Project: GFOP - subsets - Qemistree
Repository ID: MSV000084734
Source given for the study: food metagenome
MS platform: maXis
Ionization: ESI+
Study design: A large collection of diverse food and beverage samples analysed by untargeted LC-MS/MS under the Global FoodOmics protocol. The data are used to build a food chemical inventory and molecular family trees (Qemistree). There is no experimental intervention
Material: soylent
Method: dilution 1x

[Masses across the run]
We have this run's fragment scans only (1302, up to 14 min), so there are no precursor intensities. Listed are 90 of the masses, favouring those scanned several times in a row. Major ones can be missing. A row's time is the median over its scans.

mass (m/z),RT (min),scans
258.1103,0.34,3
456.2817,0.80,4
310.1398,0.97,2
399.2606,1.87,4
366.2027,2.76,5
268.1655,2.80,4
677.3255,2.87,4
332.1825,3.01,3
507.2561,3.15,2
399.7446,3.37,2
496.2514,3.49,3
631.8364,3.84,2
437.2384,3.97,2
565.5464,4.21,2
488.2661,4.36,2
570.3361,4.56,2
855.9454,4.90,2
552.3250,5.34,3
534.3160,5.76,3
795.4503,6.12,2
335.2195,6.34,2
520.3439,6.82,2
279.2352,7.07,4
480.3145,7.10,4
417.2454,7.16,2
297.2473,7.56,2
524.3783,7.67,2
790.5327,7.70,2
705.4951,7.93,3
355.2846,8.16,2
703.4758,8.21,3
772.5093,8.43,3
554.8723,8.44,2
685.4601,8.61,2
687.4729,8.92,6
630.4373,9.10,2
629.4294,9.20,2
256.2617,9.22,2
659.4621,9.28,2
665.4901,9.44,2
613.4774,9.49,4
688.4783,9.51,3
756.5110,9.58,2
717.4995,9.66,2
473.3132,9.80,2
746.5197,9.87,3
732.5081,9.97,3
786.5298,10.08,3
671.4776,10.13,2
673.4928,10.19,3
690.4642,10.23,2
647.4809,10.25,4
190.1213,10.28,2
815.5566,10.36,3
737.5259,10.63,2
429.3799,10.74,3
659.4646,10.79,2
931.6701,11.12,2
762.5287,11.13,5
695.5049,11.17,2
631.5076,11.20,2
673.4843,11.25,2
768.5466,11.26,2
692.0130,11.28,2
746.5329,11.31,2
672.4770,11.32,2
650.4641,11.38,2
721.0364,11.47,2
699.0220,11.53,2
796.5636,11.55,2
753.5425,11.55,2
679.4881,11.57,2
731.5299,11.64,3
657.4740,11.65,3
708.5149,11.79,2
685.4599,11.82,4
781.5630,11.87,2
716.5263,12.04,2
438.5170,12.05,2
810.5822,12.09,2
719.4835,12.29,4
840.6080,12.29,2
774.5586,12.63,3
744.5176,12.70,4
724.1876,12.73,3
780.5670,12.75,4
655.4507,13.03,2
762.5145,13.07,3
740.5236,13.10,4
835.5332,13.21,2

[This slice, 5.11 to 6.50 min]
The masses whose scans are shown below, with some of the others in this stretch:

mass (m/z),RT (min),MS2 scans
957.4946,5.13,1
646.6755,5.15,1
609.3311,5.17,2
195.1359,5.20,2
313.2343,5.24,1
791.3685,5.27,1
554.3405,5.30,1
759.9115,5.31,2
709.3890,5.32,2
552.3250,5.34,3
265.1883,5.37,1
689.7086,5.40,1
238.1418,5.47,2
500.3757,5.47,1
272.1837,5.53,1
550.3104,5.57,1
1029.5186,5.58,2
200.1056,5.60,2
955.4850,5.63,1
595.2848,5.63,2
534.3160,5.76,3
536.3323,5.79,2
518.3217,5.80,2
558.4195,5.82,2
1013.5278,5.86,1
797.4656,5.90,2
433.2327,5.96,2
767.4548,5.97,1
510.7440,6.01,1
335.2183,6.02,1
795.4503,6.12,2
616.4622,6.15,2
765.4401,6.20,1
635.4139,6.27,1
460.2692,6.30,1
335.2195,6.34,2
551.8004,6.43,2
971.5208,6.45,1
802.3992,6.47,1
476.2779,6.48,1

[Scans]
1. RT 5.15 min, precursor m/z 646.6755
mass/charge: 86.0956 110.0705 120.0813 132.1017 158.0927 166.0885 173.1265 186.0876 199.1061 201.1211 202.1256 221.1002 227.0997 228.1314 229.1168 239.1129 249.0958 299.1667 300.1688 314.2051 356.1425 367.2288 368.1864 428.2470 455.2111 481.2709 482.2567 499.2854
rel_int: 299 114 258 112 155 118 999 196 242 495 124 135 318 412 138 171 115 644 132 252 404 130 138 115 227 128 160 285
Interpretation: By mass alone: 86.0956 C5H12N+. Possible markers: 86.0956 (leucine or isoleucine immonium).

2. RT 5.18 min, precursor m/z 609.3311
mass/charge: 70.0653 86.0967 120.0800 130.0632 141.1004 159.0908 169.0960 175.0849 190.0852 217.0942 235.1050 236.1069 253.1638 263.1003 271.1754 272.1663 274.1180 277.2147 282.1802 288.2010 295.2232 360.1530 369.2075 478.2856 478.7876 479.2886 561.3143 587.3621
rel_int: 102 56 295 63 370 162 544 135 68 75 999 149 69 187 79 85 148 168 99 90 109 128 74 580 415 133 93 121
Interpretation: By mass alone: 86.0967 C5H12N+, 70.0653 C4H8N+.

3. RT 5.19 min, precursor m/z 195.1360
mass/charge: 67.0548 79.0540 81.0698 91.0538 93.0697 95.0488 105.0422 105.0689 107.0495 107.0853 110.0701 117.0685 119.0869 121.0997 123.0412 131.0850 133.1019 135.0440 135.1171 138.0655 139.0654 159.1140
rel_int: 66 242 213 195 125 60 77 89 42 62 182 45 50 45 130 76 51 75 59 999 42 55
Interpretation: The ion is C12H19O2+. Much of the strong signal is not assigned to this ion.

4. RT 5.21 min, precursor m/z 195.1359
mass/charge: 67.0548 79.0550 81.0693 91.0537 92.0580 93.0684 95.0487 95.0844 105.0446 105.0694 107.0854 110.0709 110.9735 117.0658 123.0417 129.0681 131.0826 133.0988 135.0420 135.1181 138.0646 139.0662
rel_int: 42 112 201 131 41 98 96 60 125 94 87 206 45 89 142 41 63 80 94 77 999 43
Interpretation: The ion is C12H19O2+. Much of the strong signal is not assigned to this ion.

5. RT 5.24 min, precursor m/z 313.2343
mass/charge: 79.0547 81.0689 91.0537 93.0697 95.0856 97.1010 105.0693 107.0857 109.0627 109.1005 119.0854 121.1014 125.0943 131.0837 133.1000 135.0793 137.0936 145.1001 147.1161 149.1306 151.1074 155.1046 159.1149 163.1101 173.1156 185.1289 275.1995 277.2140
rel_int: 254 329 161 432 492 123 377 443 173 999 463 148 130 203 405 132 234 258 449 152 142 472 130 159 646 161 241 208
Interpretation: Best ion formula, uncertain: C18H33O4+. This ion alone may not settle the call.
Fragment ions:
- 277.2140: C18H29O2+
- 173.1156: C9H17O3+
- 163.1101: C11H15O+
- 149.1306: C11H17+
- 147.1161: C11H15+
- 145.1001: C11H13+
- 135.0793: C9H11O+
- 133.1000: C10H13+
- 125.0943: C8H13O+
- 121.1014: C9H13+
- 119.0854: C9H11+
- 109.1005: C8H13+
- 107.0857: C8H11+
- 105.0693: C8H9+
- 97.1010: C7H13+
- 95.0856: C7H11+
- 93.0697: C7H9+
- 91.0537: C7H7+
- 81.0689: C6H9+
- 79.0547: C6H7+

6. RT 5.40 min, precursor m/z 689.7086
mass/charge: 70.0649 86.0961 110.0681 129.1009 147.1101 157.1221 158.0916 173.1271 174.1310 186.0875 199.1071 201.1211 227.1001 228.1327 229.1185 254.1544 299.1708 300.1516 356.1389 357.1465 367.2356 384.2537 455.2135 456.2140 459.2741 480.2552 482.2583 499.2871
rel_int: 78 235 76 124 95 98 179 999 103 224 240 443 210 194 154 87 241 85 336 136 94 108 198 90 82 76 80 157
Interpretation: By mass alone: 86.0961 C5H12N+, 70.0649 C4H8N+. Possible markers: 86.0961 (leucine or isoleucine immonium).

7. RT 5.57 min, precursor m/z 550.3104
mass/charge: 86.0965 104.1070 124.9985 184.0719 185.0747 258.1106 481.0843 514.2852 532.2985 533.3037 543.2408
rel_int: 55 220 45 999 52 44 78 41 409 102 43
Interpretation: Losses from the precursor: H2O to 532.2985. By mass alone: 104.1070 C5H14NO+, 86.0965 C5H12N+. Possible markers: 104.1070 (choline). Formula candidates: C24H50NNaO9P+ 0.33; C28H44N3O8+ 0.09.

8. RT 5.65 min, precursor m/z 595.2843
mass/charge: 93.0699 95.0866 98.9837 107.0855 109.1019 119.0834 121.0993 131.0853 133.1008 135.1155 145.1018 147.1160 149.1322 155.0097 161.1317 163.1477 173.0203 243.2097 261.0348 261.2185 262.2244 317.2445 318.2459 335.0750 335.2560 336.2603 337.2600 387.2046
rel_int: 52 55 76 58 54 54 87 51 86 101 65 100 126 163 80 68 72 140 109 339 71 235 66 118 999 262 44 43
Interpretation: Likely the lipid LPI 18:3 (C27H47O12P, [M+H]+).
Fragment ions:
- 387.2046: C19H31O8+
- 335.2560: C21H35O3+
- 335.0750: C9H20O11P+
- 317.2445: C21H33O2+
- 261.2185: C18H29O+
- 243.2097: C18H27+
- 173.0203: C3H10O6P+
- 163.1477: C12H19+
- 161.1317: C12H17+
- 155.0097: C3H8O5P+
- 149.1322: C11H17+
- 147.1160: C11H15+
- 145.1018: C11H13+
- 135.1155: C10H15+
- 133.1008: C10H13+
- 131.0853: C10H11+
- 109.1019: C8H13+
- 107.0855: C8H11+
- 98.9837: H4O4P+
- 95.0866: C7H11+
- 93.0699: C7H9+

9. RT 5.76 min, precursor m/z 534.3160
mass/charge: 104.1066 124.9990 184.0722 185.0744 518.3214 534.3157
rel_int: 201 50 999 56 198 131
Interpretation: Tentatively the lipid PC 18:2 (C26H48NO8P, [M+H]+).
Fragment ions:
- 534.3157: C26H49NO8P+ precursor
- 184.0722: C5H15NO4P+
- 124.9990: C2H6O4P+
- 104.1066: C5H14NO+

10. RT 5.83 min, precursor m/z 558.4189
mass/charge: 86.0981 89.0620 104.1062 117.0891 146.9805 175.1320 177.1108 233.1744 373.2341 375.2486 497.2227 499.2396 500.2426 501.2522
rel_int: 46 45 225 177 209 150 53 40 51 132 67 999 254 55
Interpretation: Best ion formula, uncertain: C27H60NO10+. The call may need more than this one scan. Much of the strong signal is not assigned to this ion.

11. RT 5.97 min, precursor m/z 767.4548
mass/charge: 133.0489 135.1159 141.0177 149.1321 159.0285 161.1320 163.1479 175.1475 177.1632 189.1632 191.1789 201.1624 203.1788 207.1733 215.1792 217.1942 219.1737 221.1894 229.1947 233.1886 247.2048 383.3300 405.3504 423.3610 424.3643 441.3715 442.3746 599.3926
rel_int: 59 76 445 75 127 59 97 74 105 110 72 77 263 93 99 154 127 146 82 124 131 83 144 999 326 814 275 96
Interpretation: [M+H]+ of C41H66O13; probably Soyasaponin IV, CC1(C)CC(O)C2(C)CCC3(C)C(=CCC4C5(C)CCC(OC6OC(C(=O)O)C(O)C(O)C6OC6OCC(O)C(O)C6O)C(C)(CO)C5CCC43C)C2C1 or a near isomer.
Chance of each structure for C41H66O13 [M+H]+:
- Soyasaponin IV, CC1(C)CC(O)C2(C)CCC3(C)C(=CCC4C5(C)CCC(OC6OC(C(=O)O)C(O)C(O)C6OC6OCC(O)C(O)C6O)C(C)(CO)C5CCC43C)C2C1: 0.31
- CC1(C)CC(O)C2(C)CCC3(C)C(=CCC4C5(C)CCC(OC6OC(C(=O)O)C(O)C(O)C6OC6OC(CO)C(O)C6O)C(C)(CO)C5CCC43C)C2C1: 0.05
- not listed: 0.64
Fragment ions:
- 599.3926: C36H55O7+
- 441.3715: C30H49O2+
- 423.3610: C30H47O+
- 405.3504: C30H45+
- 383.3300: C27H43O+
- 247.2048: C17H27O+
- 233.1886: C16H25O+
- 229.1947: C17H25+
- 221.1894: C15H25O+
- 219.1737: C15H23O+
- 217.1942: C16H25+
- 215.1792: C16H23+
- 207.1733: C14H23O+
- 203.1788: C15H23+
- 201.1624: C15H21+
- 191.1789: C14H23+
- 189.1632: C14H21+
- 177.1632: C13H21+
- 175.1475: C13H19+
- 163.1479: C12H19+
- 161.1320: C12H17+
- 159.0285: C6H7O5+
- 149.1321: C11H17+
- 141.0177: C6H5O4+
- 135.1159: C10H15+
- 133.0489: C5H9O4+

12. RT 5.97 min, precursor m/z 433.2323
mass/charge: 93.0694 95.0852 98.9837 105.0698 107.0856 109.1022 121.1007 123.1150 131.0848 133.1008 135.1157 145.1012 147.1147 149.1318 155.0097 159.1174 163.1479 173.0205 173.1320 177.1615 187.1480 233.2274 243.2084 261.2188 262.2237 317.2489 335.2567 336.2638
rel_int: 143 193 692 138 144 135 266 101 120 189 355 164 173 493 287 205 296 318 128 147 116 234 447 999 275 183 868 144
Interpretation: Ion C21H38O7P+, likely [M+H]+ of C21H37O7P; structure open. Class: Glycerophospholipids.
Fragment ions:
- 335.2567: C21H35O3+
- 261.2188: C18H29O+
- 243.2084: C18H27+
- 233.2274: C17H29+
- 187.1480: C14H19+
- 173.1320: C13H17+
- 173.0205: C3H10O6P+
- 163.1479: C12H19+
- 159.1174: C12H15+
- 155.0097: C3H8O5P+
- 149.1318: C11H17+
- 145.1012: C11H13+
- 135.1157: C10H15+
- 133.1008: C10H13+
- 131.0848: C10H11+
- 121.1007: C9H13+
- 109.1022: C8H13+
- 107.0856: C8H11+
- 105.0698: C8H9+
- 98.9837: H4O4P+
- 95.0852: C7H11+
- 93.0694: C7H9+

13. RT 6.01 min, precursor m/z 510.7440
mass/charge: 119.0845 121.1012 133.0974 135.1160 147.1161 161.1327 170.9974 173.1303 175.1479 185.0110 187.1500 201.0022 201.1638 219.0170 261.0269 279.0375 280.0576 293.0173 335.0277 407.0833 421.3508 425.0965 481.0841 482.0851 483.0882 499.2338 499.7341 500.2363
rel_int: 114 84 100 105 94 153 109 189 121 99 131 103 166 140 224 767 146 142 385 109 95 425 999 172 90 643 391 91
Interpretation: Not annotated.

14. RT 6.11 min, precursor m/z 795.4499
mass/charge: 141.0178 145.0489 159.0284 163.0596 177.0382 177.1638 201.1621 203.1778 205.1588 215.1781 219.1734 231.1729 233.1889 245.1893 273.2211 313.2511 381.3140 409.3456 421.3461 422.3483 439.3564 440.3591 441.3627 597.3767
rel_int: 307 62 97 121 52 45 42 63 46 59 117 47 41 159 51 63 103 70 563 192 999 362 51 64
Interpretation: [M+H]+ of C42H66O14; probably CC1(C)CC(=O)C2(C)CCC3(C)C(=CCC4C5(C)CCC(OC6OC(C(=O)O)C(O)C(O)C6OC6OC(CO)C(O)C(O)C6O)C(C)(CO)C5CCC43C)C2C1 or a near isomer.
Fragment ions:
- 597.3767: C36H53O7+
- 439.3564: C30H47O2+
- 421.3461: C30H45O+
- 409.3456: C29H45O+
- 381.3140: C27H41O+
- 313.2511: C22H33O+
- 273.2211: C19H29O+
- 245.1893: C17H25O+
- 233.1889: C16H25O+
- 231.1729: C16H23O+
- 219.1734: C15H23O+
- 215.1781: C16H23+
- 205.1588: C14H21O+
- 203.1778: C15H23+
- 201.1621: C15H21+
- 177.1638: C13H21+
- 177.0382: C6H9O6+
- 163.0596: C6H11O5+
- 159.0284: C6H7O5+
- 145.0489: C6H9O4+
- 141.0178: C6H5O4+

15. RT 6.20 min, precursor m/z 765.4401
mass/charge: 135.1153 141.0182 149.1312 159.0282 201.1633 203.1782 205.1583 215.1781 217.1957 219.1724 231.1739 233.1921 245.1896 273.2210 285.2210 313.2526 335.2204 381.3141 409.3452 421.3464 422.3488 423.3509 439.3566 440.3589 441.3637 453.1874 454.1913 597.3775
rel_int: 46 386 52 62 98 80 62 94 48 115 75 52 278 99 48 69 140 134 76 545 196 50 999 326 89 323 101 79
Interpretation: Ion C41H65O13+, likely [M+H]+ of C41H64O13; structure open.
Fragment ions:
- 597.3775: C36H53O7+
- 439.3566: C30H47O2+
- 421.3464: C30H45O+
- 409.3452: C29H45O+
- 381.3141: C27H41O+
- 335.2204: C20H31O4+
- 313.2526: C22H33O+
- 285.2210: C20H29O+
- 273.2210: C19H29O+
- 245.1896: C17H25O+
- 233.1921: C16H25O+
- 231.1739: C16H23O+
- 219.1724: C15H23O+
- 217.1957: C16H25+
- 215.1781: C16H23+
- 205.1583: C14H21O+
- 203.1782: C15H23+
- 201.1633: C15H21+
- 159.0282: C6H7O5+
- 149.1312: C11H17+
- 141.0182: C6H5O4+
- 135.1153: C10H15+

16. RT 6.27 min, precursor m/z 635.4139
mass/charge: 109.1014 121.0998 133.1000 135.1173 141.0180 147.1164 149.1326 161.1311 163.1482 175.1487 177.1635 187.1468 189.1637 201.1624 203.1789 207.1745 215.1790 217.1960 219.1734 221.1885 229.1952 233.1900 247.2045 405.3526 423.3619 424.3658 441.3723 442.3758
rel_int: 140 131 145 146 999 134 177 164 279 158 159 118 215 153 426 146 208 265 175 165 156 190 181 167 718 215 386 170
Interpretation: Ion C36H59O9+, likely [M+H]+ of C36H58O9; structure open.
Chance of each structure for C36H58O9 [M+H]+:
- soyasapogenol B 3-O-beta-glucuronide, CC1(C)CC(O)C2(C)CCC3(C)C(=CCC4C5(C)CCC(OC6OC(C(=O)O)C(O)C(O)C6O)C(C)(CO)C5CCC43C)C2C1: 0.17
- not listed: 0.83
Fragment ions:
- 441.3723: C30H49O2+
- 423.3619: C30H47O+
- 405.3526: C30H45+
- 247.2045: C17H27O+
- 233.1900: C16H25O+
- 229.1952: C17H25+
- 221.1885: C15H25O+
- 219.1734: C15H23O+
- 217.1960: C16H25+
- 215.1790: C16H23+
- 207.1745: C14H23O+
- 203.1789: C15H23+
- 201.1624: C15H21+
- 189.1637: C14H21+
- 187.1468: C14H19+
- 177.1635: C13H21+
- 175.1487: C13H19+
- 163.1482: C12H19+
- 161.1311: C12H17+
- 149.1326: C11H17+
- 147.1164: C11H15+
- 141.0180: C6H5O4+
- 135.1173: C10H15+
- 133.1000: C10H13+
- 121.0998: C9H13+
- 109.1014: C8H13+

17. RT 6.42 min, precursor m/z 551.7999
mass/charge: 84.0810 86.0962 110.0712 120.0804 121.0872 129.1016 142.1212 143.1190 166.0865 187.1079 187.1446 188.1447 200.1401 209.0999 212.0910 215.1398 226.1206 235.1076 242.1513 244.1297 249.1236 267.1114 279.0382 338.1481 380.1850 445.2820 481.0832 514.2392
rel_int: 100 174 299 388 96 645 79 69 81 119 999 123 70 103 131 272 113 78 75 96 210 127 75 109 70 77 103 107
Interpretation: By mass alone: 86.0962 C5H12N+, 84.0810 C5H10N+. Possible markers: 86.0962 (leucine or isoleucine immonium).

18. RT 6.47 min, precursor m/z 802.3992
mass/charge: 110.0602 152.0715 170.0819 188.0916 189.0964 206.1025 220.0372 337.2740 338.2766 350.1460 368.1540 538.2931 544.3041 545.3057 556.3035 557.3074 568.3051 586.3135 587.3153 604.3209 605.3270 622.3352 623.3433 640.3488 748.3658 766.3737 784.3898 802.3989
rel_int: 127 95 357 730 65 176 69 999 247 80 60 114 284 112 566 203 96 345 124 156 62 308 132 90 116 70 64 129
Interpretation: Losses from the precursor: 3 H2O to 748.3658, C6H12O6 to 622.3352.

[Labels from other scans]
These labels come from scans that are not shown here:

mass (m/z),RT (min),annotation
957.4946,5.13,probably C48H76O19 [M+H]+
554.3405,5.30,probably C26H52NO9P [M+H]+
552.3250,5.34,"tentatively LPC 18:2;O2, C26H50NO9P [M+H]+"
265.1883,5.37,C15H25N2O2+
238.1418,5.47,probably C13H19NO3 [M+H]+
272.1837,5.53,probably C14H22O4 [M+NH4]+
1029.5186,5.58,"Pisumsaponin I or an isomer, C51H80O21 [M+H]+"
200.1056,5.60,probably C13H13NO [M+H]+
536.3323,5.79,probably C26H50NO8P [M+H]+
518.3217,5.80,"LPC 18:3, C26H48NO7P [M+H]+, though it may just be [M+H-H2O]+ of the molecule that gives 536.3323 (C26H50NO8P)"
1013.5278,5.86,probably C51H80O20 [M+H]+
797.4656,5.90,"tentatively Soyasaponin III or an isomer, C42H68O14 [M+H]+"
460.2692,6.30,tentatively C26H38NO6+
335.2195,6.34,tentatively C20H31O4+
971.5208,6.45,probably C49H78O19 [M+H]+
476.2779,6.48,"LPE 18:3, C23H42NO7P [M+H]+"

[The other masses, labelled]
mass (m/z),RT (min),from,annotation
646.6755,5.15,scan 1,unlabelled
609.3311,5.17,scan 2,unlabelled
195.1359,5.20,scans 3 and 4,probably C12H19O2+ (the spectrum may be mixed)
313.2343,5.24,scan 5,tentatively C18H33O4+
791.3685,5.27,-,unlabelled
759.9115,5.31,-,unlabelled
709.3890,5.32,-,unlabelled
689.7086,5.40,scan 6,unlabelled
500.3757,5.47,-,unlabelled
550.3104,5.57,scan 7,unlabelled
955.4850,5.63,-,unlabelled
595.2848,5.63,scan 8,"likely LPI 18:3, C27H47O12P [M+H]+"
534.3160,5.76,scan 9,"tentatively PC 18:2, C26H48NO8P [M+H]+"
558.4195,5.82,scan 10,tentatively C27H60NO10+ (the spectrum may be mixed)
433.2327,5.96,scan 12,probably C21H37O7P [M+H]+
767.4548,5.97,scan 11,"likely Soyasaponin IV or an isomer, C41H66O13 [M+H]+"
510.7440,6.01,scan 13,unlabelled
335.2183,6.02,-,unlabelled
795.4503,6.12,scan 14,"likely CC1(C)CC(=O)C2(C)CCC3(C)C(=CCC4C5(C)CCC(OC6OC(C(=O)O)C(O)C(O)C6OC6OC(CO)C(O)C(O)C6O)C(C)(CO)C5CCC43C)C2C1 or an isomer, C42H66O14 [M+H]+"
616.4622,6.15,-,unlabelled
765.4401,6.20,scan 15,probably C41H64O13 [M+H]+
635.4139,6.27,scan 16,probably C36H58O9 [M+H]+
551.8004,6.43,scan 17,unlabelled
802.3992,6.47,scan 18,unlabelled